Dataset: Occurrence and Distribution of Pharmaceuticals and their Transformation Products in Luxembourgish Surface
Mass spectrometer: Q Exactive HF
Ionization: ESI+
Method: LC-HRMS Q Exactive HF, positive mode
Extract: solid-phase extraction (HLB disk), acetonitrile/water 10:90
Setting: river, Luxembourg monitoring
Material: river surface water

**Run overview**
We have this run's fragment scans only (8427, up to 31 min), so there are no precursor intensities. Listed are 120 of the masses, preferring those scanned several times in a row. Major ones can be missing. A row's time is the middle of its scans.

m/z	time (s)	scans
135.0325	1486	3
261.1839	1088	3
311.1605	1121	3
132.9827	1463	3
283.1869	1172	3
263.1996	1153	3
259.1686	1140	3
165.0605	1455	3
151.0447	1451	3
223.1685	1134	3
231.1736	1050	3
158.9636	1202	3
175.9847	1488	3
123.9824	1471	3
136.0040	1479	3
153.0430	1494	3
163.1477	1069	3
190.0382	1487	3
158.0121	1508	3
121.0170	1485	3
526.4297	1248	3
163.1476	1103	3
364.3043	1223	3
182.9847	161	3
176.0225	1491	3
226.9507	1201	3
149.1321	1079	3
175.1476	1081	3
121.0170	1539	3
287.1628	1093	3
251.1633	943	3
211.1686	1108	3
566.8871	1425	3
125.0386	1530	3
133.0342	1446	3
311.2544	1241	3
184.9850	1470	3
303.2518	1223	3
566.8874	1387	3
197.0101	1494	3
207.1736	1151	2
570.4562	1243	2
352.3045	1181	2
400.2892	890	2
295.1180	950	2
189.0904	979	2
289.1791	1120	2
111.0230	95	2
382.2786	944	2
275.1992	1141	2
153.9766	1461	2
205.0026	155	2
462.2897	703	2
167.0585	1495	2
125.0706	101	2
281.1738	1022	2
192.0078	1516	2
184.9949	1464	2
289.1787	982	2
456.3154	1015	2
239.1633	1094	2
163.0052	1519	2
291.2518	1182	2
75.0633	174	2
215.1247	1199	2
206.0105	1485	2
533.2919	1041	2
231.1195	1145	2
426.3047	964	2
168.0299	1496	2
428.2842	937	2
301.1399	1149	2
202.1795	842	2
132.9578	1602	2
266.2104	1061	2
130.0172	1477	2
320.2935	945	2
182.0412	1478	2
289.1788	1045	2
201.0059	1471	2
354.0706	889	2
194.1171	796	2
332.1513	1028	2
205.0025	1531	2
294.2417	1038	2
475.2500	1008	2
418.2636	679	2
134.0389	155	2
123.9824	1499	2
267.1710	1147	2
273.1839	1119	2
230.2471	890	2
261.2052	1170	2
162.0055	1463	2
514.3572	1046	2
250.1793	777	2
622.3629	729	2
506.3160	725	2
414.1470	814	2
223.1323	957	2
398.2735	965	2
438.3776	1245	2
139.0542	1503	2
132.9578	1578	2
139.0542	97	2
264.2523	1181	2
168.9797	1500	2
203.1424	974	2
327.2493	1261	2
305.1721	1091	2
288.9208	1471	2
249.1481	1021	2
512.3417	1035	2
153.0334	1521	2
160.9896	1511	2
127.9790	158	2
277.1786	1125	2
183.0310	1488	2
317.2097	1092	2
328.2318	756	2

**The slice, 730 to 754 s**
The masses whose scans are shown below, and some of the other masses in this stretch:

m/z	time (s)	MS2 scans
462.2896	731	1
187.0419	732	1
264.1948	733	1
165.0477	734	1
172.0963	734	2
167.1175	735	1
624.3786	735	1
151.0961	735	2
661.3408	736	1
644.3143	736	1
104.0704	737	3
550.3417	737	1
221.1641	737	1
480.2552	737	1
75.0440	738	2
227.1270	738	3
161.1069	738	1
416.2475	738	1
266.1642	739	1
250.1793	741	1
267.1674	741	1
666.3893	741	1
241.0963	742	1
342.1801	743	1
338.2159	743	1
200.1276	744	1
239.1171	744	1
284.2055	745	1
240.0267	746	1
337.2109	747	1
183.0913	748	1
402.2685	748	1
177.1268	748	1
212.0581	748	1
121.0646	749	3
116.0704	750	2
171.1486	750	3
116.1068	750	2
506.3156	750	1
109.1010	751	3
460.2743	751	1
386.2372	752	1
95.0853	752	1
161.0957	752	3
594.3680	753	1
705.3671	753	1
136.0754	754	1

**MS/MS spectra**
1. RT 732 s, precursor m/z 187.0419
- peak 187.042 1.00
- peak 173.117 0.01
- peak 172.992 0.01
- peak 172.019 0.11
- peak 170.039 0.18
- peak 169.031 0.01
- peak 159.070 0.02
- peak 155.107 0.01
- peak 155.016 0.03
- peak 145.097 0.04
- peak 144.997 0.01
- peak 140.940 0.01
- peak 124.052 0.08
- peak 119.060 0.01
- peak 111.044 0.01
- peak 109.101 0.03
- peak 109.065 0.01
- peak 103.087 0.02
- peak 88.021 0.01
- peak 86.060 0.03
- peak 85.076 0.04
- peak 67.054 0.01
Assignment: C8H11O3S+; most likely C8H10O3S as [M+H]+. No structure assigned. (p = 0.94).
Fragment ions: 187.042 C8H11O3S+ (precursor) | 172.019 C7H8O3S+• | 170.039 C8H10O2S+• | 169.031 C8H9O2S+ (H2O lost) | 155.016 C7H7O2S+ (CH4O lost) | 124.052 C7H8O2+• | 111.044 C6H7O2+ (C2H4OS lost) | 109.065 C7H9O+ (CH2O2S lost) | 67.054 C5H7+
Chance of each structure for C8H10O3S [M+H]+: COc1cc([S+](C)[O-])ccc1O (in silico), p=0.11 | none of these, p=0.89

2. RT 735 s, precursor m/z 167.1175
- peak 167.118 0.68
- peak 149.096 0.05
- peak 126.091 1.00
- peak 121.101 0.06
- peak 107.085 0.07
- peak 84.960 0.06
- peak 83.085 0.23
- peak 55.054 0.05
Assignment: Composition C9H15N2O+; not identified further. (p = 1.00).
Fragment ions: 167.118 C9H15N2O+ (precursor) | 126.091 C7H12NO+ (C2H3N lost) | 107.085 C8H11+ (CH4N2O lost) | 83.085 C6H11+ (C3H4N2O lost) | 55.054 C4H7+

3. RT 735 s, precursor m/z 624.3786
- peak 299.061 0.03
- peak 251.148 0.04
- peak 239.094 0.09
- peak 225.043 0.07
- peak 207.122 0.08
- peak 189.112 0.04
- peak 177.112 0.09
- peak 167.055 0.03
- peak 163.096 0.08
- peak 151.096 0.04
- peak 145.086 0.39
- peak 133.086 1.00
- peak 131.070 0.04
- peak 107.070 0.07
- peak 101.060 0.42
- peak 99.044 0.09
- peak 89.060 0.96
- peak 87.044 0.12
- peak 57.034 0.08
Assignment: C26H58NO15+; most likely C26H54O15 as [M+NH4]+. No structure assigned. (p = 0.96).
Fragment ions: 251.148 C11H23O6+ | 207.122 C9H19O5+ | 189.112 C9H17O4+ | 177.112 C8H17O4+ | 163.096 C7H15O4+ | 145.086 C7H13O3+ | 133.086 C6H13O3+ | 107.070 C4H11O3+ | 101.060 C5H9O2+ | 99.044 C5H7O2+ | 89.060 C4H9O2+ | 87.044 C4H7O2+ | 57.034 C3H5O+

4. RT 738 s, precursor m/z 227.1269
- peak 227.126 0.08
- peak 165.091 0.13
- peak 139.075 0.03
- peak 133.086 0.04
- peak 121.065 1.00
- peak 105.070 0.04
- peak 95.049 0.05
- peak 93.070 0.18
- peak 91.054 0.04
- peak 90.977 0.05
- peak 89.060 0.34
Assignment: Best ion formula, uncertain: C12H19O4+. (p = 0.82).
Fragment ions: 227.126 C12H19O4+ (precursor) | 165.091 C10H13O2+ (C2H6O2 lost) | 121.065 C8H9O+ | 95.049 C6H7O+ | 93.070 C7H9+ | 89.060 C4H9O2+

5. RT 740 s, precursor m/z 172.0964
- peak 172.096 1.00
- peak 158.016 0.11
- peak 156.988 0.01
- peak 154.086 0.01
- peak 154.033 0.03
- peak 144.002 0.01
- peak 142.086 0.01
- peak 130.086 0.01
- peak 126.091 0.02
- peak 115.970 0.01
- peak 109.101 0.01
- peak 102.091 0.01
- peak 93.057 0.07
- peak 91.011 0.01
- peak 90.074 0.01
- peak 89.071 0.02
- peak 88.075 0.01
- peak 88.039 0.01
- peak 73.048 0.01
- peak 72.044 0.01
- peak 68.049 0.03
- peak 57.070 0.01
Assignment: Composition C8H14NO3+; not identified further. A better scan would help confirm this.

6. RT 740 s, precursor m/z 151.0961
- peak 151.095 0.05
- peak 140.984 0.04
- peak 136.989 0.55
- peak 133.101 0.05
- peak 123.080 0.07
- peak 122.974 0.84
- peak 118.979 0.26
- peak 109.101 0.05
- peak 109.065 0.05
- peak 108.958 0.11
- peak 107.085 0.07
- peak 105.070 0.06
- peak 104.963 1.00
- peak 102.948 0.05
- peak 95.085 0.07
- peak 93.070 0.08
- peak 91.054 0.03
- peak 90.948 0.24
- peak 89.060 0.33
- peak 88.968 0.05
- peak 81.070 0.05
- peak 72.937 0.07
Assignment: C6H15O4+; most likely C6H14O4 as [M+H]+. No structure assigned. Some main peaks are unassigned, so the spectrum may be mixed.

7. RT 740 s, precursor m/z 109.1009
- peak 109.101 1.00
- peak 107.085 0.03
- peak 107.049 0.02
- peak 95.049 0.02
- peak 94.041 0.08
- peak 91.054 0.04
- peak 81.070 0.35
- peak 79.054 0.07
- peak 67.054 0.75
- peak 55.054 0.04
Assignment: Composition C8H13+; not identified further. (p = 1.00).
Fragment ions: 109.101 C8H13+ (precursor) | 81.070 C6H9+ (C2H4 lost) | 79.054 C6H7+ (C2H6 lost) | 67.054 C5H7+ (C3H6 lost) | 55.054 C4H7+ (C4H6 lost)

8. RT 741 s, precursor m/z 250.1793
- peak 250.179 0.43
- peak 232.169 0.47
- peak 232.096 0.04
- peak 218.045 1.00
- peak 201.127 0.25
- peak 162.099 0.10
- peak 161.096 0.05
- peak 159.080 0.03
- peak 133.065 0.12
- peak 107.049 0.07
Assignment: Composition C15H24NO2+; not identified further.

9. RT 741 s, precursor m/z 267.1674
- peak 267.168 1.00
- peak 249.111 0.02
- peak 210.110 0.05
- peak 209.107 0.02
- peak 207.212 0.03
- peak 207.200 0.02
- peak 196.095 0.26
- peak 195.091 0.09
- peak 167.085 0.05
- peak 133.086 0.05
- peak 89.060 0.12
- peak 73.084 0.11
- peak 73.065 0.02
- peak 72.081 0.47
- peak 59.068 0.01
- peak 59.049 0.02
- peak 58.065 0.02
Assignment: Tentatively Mirtazapine, CN1CCN2c3ncccc3Cc3ccccc3C2C1 (C17H19N3, [M+H]+). The selected precursor is its M+1 isotope peak. (p = 0.61)

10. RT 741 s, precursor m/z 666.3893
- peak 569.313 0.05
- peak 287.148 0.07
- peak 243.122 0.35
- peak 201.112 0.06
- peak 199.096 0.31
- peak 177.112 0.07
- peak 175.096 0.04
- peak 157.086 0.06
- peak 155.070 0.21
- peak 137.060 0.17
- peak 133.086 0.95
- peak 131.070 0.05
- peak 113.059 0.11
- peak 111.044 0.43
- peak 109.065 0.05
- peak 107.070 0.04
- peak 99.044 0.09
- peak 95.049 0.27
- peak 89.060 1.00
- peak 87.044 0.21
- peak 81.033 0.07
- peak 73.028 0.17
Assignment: Low-mass fragments fit 89.060 C4H9O2+, 87.044 C4H7O2+, 73.028 C3H5O2+. Formula: undetermined. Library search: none.

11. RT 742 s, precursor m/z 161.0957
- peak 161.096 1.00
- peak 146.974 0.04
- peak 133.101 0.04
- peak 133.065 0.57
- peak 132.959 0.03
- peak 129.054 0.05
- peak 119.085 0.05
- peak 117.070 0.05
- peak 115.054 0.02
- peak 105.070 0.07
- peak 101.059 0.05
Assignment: Composition C11H13O+; not identified further. (p = 1.00).
Fragment ions: 161.096 C11H13O+ (precursor) | 133.101 C10H13+ (CO lost) | 133.065 C9H9O+ (C2H4 lost) | 119.085 C9H11+ (C2H2O lost) | 117.070 C9H9+ (C2H4O lost) | 105.070 C8H9+ (C3H4O lost)

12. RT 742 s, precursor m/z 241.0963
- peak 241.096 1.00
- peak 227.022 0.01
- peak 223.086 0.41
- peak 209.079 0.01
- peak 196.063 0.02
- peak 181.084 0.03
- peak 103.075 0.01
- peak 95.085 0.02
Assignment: Best ion formula, uncertain: C14H13N2O2+. (p = 0.67).
Fragment ions: 241.096 C14H13N2O2+ (precursor) | 223.086 C14H11N2O+ (H2O lost)

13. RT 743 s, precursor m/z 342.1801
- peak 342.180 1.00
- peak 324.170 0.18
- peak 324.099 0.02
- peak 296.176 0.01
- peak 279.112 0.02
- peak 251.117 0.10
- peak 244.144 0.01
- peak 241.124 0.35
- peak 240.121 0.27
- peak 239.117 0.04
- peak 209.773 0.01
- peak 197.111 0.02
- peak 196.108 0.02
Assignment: Best ion formula, uncertain: C19H24N3O3+.

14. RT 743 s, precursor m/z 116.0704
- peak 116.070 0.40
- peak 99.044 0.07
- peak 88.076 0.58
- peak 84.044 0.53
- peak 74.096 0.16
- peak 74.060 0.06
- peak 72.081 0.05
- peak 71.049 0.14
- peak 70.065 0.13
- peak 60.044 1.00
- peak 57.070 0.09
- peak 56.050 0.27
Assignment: Composition C5H10NO2+; not identified further. (p = 1.00).
Fragment ions: 116.070 C5H10NO2+ (precursor) | 99.044 C5H7O2+ (NH3 lost) | 88.076 C4H10NO+ (CO lost) | 84.044 C4H6NO+ (CH4O lost) | 74.060 C3H8NO+ (C2H2O lost) | 72.081 C4H10N+ (CO2 lost) | 71.049 C4H7O+ (CH3NO lost) | 70.065 C4H8N+ (CH2O2 lost) | 60.044 C2H6NO+ (C3H4O lost) | 57.070 C4H9+ (CHNO2 lost) | 56.050 C3H6N+ (C2H4O2 lost)

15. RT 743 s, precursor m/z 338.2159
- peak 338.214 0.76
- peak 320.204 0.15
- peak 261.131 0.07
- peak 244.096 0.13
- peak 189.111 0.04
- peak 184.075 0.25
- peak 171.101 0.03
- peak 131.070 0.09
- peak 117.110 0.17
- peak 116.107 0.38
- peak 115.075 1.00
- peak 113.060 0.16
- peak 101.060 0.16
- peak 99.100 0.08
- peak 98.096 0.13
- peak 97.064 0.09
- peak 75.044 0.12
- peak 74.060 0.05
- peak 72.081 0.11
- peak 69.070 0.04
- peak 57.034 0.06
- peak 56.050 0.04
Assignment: Tentative formulas, best first: C15H32NO7+, score 0.84. If right, neutral C15H31NO7, [M+H]+. If C15H32NO7+: fragments: 131.070 C6H11O3+, 116.107 C6H14NO+, 115.075 C6H11O2+, 113.060 C6H9O2+, 101.060 C5H9O2+, 98.096 C6H12N+, 97.064 C6H9O+, 75.044 C3H7O2+, 74.060 C3H8NO+, 72.081 C4H10N+, 57.034 C3H5O+, 56.050 C3H6N+. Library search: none.

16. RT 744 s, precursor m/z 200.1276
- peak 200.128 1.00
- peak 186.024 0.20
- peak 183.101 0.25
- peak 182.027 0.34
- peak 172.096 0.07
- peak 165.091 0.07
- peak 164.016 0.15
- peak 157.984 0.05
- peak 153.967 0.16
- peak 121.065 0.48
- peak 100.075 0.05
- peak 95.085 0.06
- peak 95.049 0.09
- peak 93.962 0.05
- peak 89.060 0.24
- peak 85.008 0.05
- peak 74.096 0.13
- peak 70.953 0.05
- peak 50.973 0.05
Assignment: Composition C10H18NO3+; not identified further. (p = 0.99).
Fragment ions: 200.128 C10H18NO3+ (precursor) | 183.101 C10H15O3+ (NH3 lost) | 172.096 C8H14NO3+ (C2H4 lost) | 165.091 C10H13O2+ (H2O + NH3 lost) | 121.065 C8H9O+ | 95.085 C7H11+ | 95.049 C6H7O+ | 89.060 C4H9O2+

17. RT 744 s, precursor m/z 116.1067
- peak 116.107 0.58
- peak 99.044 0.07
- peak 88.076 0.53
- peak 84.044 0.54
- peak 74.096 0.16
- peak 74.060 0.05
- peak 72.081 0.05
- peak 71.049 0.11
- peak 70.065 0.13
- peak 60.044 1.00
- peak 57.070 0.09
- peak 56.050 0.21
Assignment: Composition C6H14NO+; not identified further. (p = 1.00).
Fragment ions: 116.107 C6H14NO+ (precursor) | 88.076 C4H10NO+ (C2H4 lost) | 74.096 C4H12N+ (C2H2O lost) | 74.060 C3H8NO+ (C3H6 lost) | 72.081 C4H10N+ (C2H4O lost) | 71.049 C4H7O+ (C2H7N lost) | 70.065 C4H8N+ (C2H6O lost) | 60.044 C2H6NO+ (C4H8 lost) | 57.070 C4H9+ (C2H5NO lost) | 56.050 C3H6N+ (C3H8O lost)

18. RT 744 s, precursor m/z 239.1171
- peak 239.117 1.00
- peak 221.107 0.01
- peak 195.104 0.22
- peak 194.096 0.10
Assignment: C15H15N2O+; most likely C15H14N2O as [M+H]+. No structure assigned. (p = 0.97).
Fragment ions: 239.117 C15H15N2O+ (precursor) | 221.107 C15H13N2+ (H2O lost) | 195.104 C14H13N+• | 194.096 C14H12N+ (CH3NO lost)
Chance of each structure for C15H14N2O [M+H]+: O=CNN1c2ccccc2CCc2ccccc21 (in silico), p=0.12 | 9-ethyl-3-carbazolecarboxaldehyde oxime, CCn1c2ccccc2c2cc(C=NO)ccc21, p=0.07 | none of these, p=0.81

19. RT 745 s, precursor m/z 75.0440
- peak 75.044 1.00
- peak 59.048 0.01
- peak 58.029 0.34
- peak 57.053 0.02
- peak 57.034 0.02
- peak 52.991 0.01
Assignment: C3H7O2+; most likely C3H6O2 as [M+H]+. No structure assigned.

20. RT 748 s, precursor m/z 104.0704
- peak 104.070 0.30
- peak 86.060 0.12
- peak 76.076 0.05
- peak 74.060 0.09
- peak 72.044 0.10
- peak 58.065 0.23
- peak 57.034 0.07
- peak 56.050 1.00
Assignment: Composition C4H10NO2+; not identified further. (p = 1.00).
Fragment ions: 104.070 C4H10NO2+ (precursor) | 86.060 C4H8NO+ (H2O lost) | 76.076 C3H10NO+ (CO lost) | 74.060 C3H8NO+ (CH2O lost) | 72.044 C3H6NO+ (CH4O lost) | 58.065 C3H8N+ (CH2O2 lost) | 57.034 C3H5O+ (CH5NO lost) | 56.050 C3H6N+ (CH4O2 lost)

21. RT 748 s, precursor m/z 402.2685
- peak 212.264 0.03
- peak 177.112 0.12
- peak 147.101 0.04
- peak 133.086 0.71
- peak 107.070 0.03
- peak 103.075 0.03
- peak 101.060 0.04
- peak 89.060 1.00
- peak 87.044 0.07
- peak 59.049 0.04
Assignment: C17H40NO9+; most likely C17H36O9 as [M+NH4]+. No structure assigned. (p = 0.98).
Fragment ions: 177.112 C8H17O4+ | 147.101 C7H15O3+ | 133.086 C6H13O3+ | 89.060 C4H9O2+ | 87.044 C4H7O2+ | 59.049 C3H7O+
Chance of each structure for C17H36O9 [M+NH4]+: COCCOCCOCCOCCOCCOCCOCCOCCO, p=0.23 | OCCOCCOCCOCCCOCCOCCOCCOCCO (in silico), p=0.06 | OCCOCCOCCCOCCOCCOCCOCCOCCO (in silico), p=0.03 | none of these, p=0.68

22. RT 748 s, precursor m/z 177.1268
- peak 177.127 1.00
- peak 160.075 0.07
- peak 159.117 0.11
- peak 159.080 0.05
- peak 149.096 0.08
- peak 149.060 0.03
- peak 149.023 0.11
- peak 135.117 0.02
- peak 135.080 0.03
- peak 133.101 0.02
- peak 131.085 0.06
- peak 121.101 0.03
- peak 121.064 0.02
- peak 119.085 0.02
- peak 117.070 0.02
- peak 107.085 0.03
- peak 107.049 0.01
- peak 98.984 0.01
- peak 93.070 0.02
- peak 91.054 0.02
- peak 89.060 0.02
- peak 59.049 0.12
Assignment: Composition C12H17O+; not identified further. (p = 1.00).
Fragment ions: 177.127 C12H17O+ (precursor) | 159.117 C12H15+ (H2O lost) | 149.096 C10H13O+ (C2H4 lost) | 135.117 C10H15+ (C2H2O lost) | 135.080 C9H11O+ (C3H6 lost) | 133.101 C10H13+ (C2H4O lost) | 131.085 C10H11+ (C2H6O lost) | 121.101 C9H13+ (C3H4O lost) | 121.064 C8H9O+ (C4H8 lost) | 119.085 C9H11+ (C3H6O lost) | 117.070 C9H9+ (C3H8O lost) | 107.085 C8H11+ (C4H6O lost) | 107.049 C7H7O+ (C5H10 lost) | 93.070 C7H9+ (C5H8O lost) | 91.054 C7H7+ (C5H10O lost) | 59.049 C3H7O+

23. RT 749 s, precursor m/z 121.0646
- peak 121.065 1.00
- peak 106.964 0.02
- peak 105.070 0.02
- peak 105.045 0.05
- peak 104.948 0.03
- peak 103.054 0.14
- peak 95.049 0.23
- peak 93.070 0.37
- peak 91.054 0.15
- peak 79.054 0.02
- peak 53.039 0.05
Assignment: Composition C8H9O+; not identified further. (p = 1.00).
Fragment ions: 121.065 C8H9O+ (precursor) | 103.054 C8H7+ (H2O lost) | 95.049 C6H7O+ (C2H2 lost) | 93.070 C7H9+ (CO lost) | 91.054 C7H7+ (CH2O lost) | 79.054 C6H7+ (C2H2O lost) | 53.039 C4H5+ (C4H4O lost)

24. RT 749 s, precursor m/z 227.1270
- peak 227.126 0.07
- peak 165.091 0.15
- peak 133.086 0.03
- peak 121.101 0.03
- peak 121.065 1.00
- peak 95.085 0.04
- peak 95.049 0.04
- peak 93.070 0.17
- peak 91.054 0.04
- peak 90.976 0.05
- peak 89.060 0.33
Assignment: Best ion formula, uncertain: C12H19O4+. (p = 0.82).
Fragment ions: 227.126 C12H19O4+ (precursor) | 165.091 C10H13O2+ (C2H6O2 lost) | 121.065 C8H9O+ | 95.049 C6H7O+ | 93.070 C7H9+ | 91.054 C7H7+ | 89.060 C4H9O2+

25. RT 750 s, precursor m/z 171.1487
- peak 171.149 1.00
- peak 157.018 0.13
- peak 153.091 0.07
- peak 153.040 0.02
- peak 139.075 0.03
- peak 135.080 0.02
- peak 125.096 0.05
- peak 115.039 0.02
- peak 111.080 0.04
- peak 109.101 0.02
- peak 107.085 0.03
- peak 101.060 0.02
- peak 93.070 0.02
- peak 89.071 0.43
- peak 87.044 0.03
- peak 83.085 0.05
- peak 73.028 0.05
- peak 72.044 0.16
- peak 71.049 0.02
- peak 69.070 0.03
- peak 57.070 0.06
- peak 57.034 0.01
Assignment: C9H19N2O+; most likely C9H18N2O as [M+H]+. No structure assigned. (p = 0.96).
Fragment ions: 171.149 C9H19N2O+ (precursor) | 125.096 C8H13O+ (CH6N2 lost) | 111.080 C7H11O+ (C2H8N2 lost) | 109.101 C8H13+ (CH6N2O lost) | 107.085 C8H11+ | 93.070 C7H9+ | 89.071 C3H9N2O+ (C6H10 lost) | 83.085 C6H11+ (C3H8N2O lost) | 72.044 C3H6NO+ (C6H13N lost) | 71.049 C4H7O+ | 69.070 C5H9+ | 57.070 C4H9+
Chance of each structure for C9H18N2O [M+H]+: 3-Cyclohexyl-1,1-dimethylurea, CN(C)C(=O)NC1CCCCC1, p=0.22 | none of these, p=0.78

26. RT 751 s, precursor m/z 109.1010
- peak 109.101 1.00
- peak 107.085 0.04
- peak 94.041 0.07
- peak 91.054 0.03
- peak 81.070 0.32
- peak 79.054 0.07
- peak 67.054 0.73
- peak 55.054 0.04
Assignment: Composition C8H13+; not identified further. (p = 1.00).
Fragment ions: 109.101 C8H13+ (precursor) | 81.070 C6H9+ (C2H4 lost) | 79.054 C6H7+ (C2H6 lost) | 67.054 C5H7+ (C3H6 lost) | 55.054 C4H7+ (C4H6 lost)

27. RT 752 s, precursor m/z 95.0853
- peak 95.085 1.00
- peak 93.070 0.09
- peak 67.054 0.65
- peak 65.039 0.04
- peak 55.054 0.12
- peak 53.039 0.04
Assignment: Composition C7H11+; not identified further. May be an in-source fragment. (p = 1.00).
Fragment ions: 95.085 C7H11+ (precursor) | 67.054 C5H7+ (C2H4 lost) | 65.039 C5H5+ (C2H6 lost) | 55.054 C4H7+ (C3H4 lost) | 53.039 C4H5+ (C3H6 lost)

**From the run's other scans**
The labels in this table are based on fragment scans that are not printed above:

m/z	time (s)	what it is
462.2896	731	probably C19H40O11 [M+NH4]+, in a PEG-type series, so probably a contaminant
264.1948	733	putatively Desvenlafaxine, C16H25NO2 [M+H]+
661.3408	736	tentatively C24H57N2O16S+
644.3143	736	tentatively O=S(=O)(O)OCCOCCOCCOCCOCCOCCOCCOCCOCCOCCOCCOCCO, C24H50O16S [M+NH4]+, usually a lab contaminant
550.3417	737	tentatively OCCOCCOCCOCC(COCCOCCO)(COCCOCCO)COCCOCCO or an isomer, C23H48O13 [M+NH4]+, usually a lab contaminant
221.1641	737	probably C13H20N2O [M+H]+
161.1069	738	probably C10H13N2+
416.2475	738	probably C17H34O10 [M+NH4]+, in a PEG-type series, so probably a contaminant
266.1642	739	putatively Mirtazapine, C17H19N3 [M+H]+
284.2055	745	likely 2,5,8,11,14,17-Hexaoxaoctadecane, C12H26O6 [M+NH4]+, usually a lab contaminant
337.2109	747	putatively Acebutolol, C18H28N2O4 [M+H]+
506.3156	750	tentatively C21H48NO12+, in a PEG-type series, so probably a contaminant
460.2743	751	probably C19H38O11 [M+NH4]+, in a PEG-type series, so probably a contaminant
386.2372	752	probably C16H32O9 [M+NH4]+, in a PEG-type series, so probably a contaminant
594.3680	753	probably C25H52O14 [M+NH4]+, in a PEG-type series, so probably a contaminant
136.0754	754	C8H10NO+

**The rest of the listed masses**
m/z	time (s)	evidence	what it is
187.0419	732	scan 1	probably C8H10O3S [M+H]+
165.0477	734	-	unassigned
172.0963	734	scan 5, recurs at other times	probably C8H14NO3+ (perhaps background, or a peak's tail)
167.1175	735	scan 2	C9H15N2O+
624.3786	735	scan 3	probably C26H54O15 [M+NH4]+
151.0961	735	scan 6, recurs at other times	probably C6H14O4 [M+H]+ (the spectrum may be mixed) (perhaps background, or a peak's tail)
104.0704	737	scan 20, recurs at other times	C4H10NO2+ (perhaps background, or a peak's tail)
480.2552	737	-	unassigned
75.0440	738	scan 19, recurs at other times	probably C3H6O2 [M+H]+ (perhaps background, or a peak's tail)
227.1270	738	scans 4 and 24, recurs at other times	tentatively C12H19O4+ (perhaps background, or a peak's tail)
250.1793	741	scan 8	probably C15H24NO2+
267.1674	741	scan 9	perhaps an isotope peak of C17H20N3+
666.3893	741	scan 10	unassigned
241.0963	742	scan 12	tentatively C14H13N2O2+
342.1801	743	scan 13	tentatively C19H24N3O3+
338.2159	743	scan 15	unassigned
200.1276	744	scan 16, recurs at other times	C10H18NO3+ (perhaps background, or a peak's tail)
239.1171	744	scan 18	probably C15H14N2O [M+H]+
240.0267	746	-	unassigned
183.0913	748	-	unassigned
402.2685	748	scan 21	probably C17H36O9 [M+NH4]+
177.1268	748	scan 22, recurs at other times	C12H17O+ (perhaps background, or a peak's tail)
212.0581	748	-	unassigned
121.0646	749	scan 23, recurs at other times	C8H9O+ (perhaps background, or a peak's tail)
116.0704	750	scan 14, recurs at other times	C5H10NO2+ (perhaps background, or a peak's tail)
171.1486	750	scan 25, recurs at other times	probably C9H18N2O [M+H]+ (perhaps background, or a peak's tail)
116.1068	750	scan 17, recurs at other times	C6H14NO+ (perhaps background, or a peak's tail)
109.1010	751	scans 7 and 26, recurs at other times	C8H13+ (perhaps background, or a peak's tail)
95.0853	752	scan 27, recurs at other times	C7H11+ (perhaps background, or a peak's tail)
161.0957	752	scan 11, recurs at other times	C11H13O+ (perhaps background, or a peak's tail)
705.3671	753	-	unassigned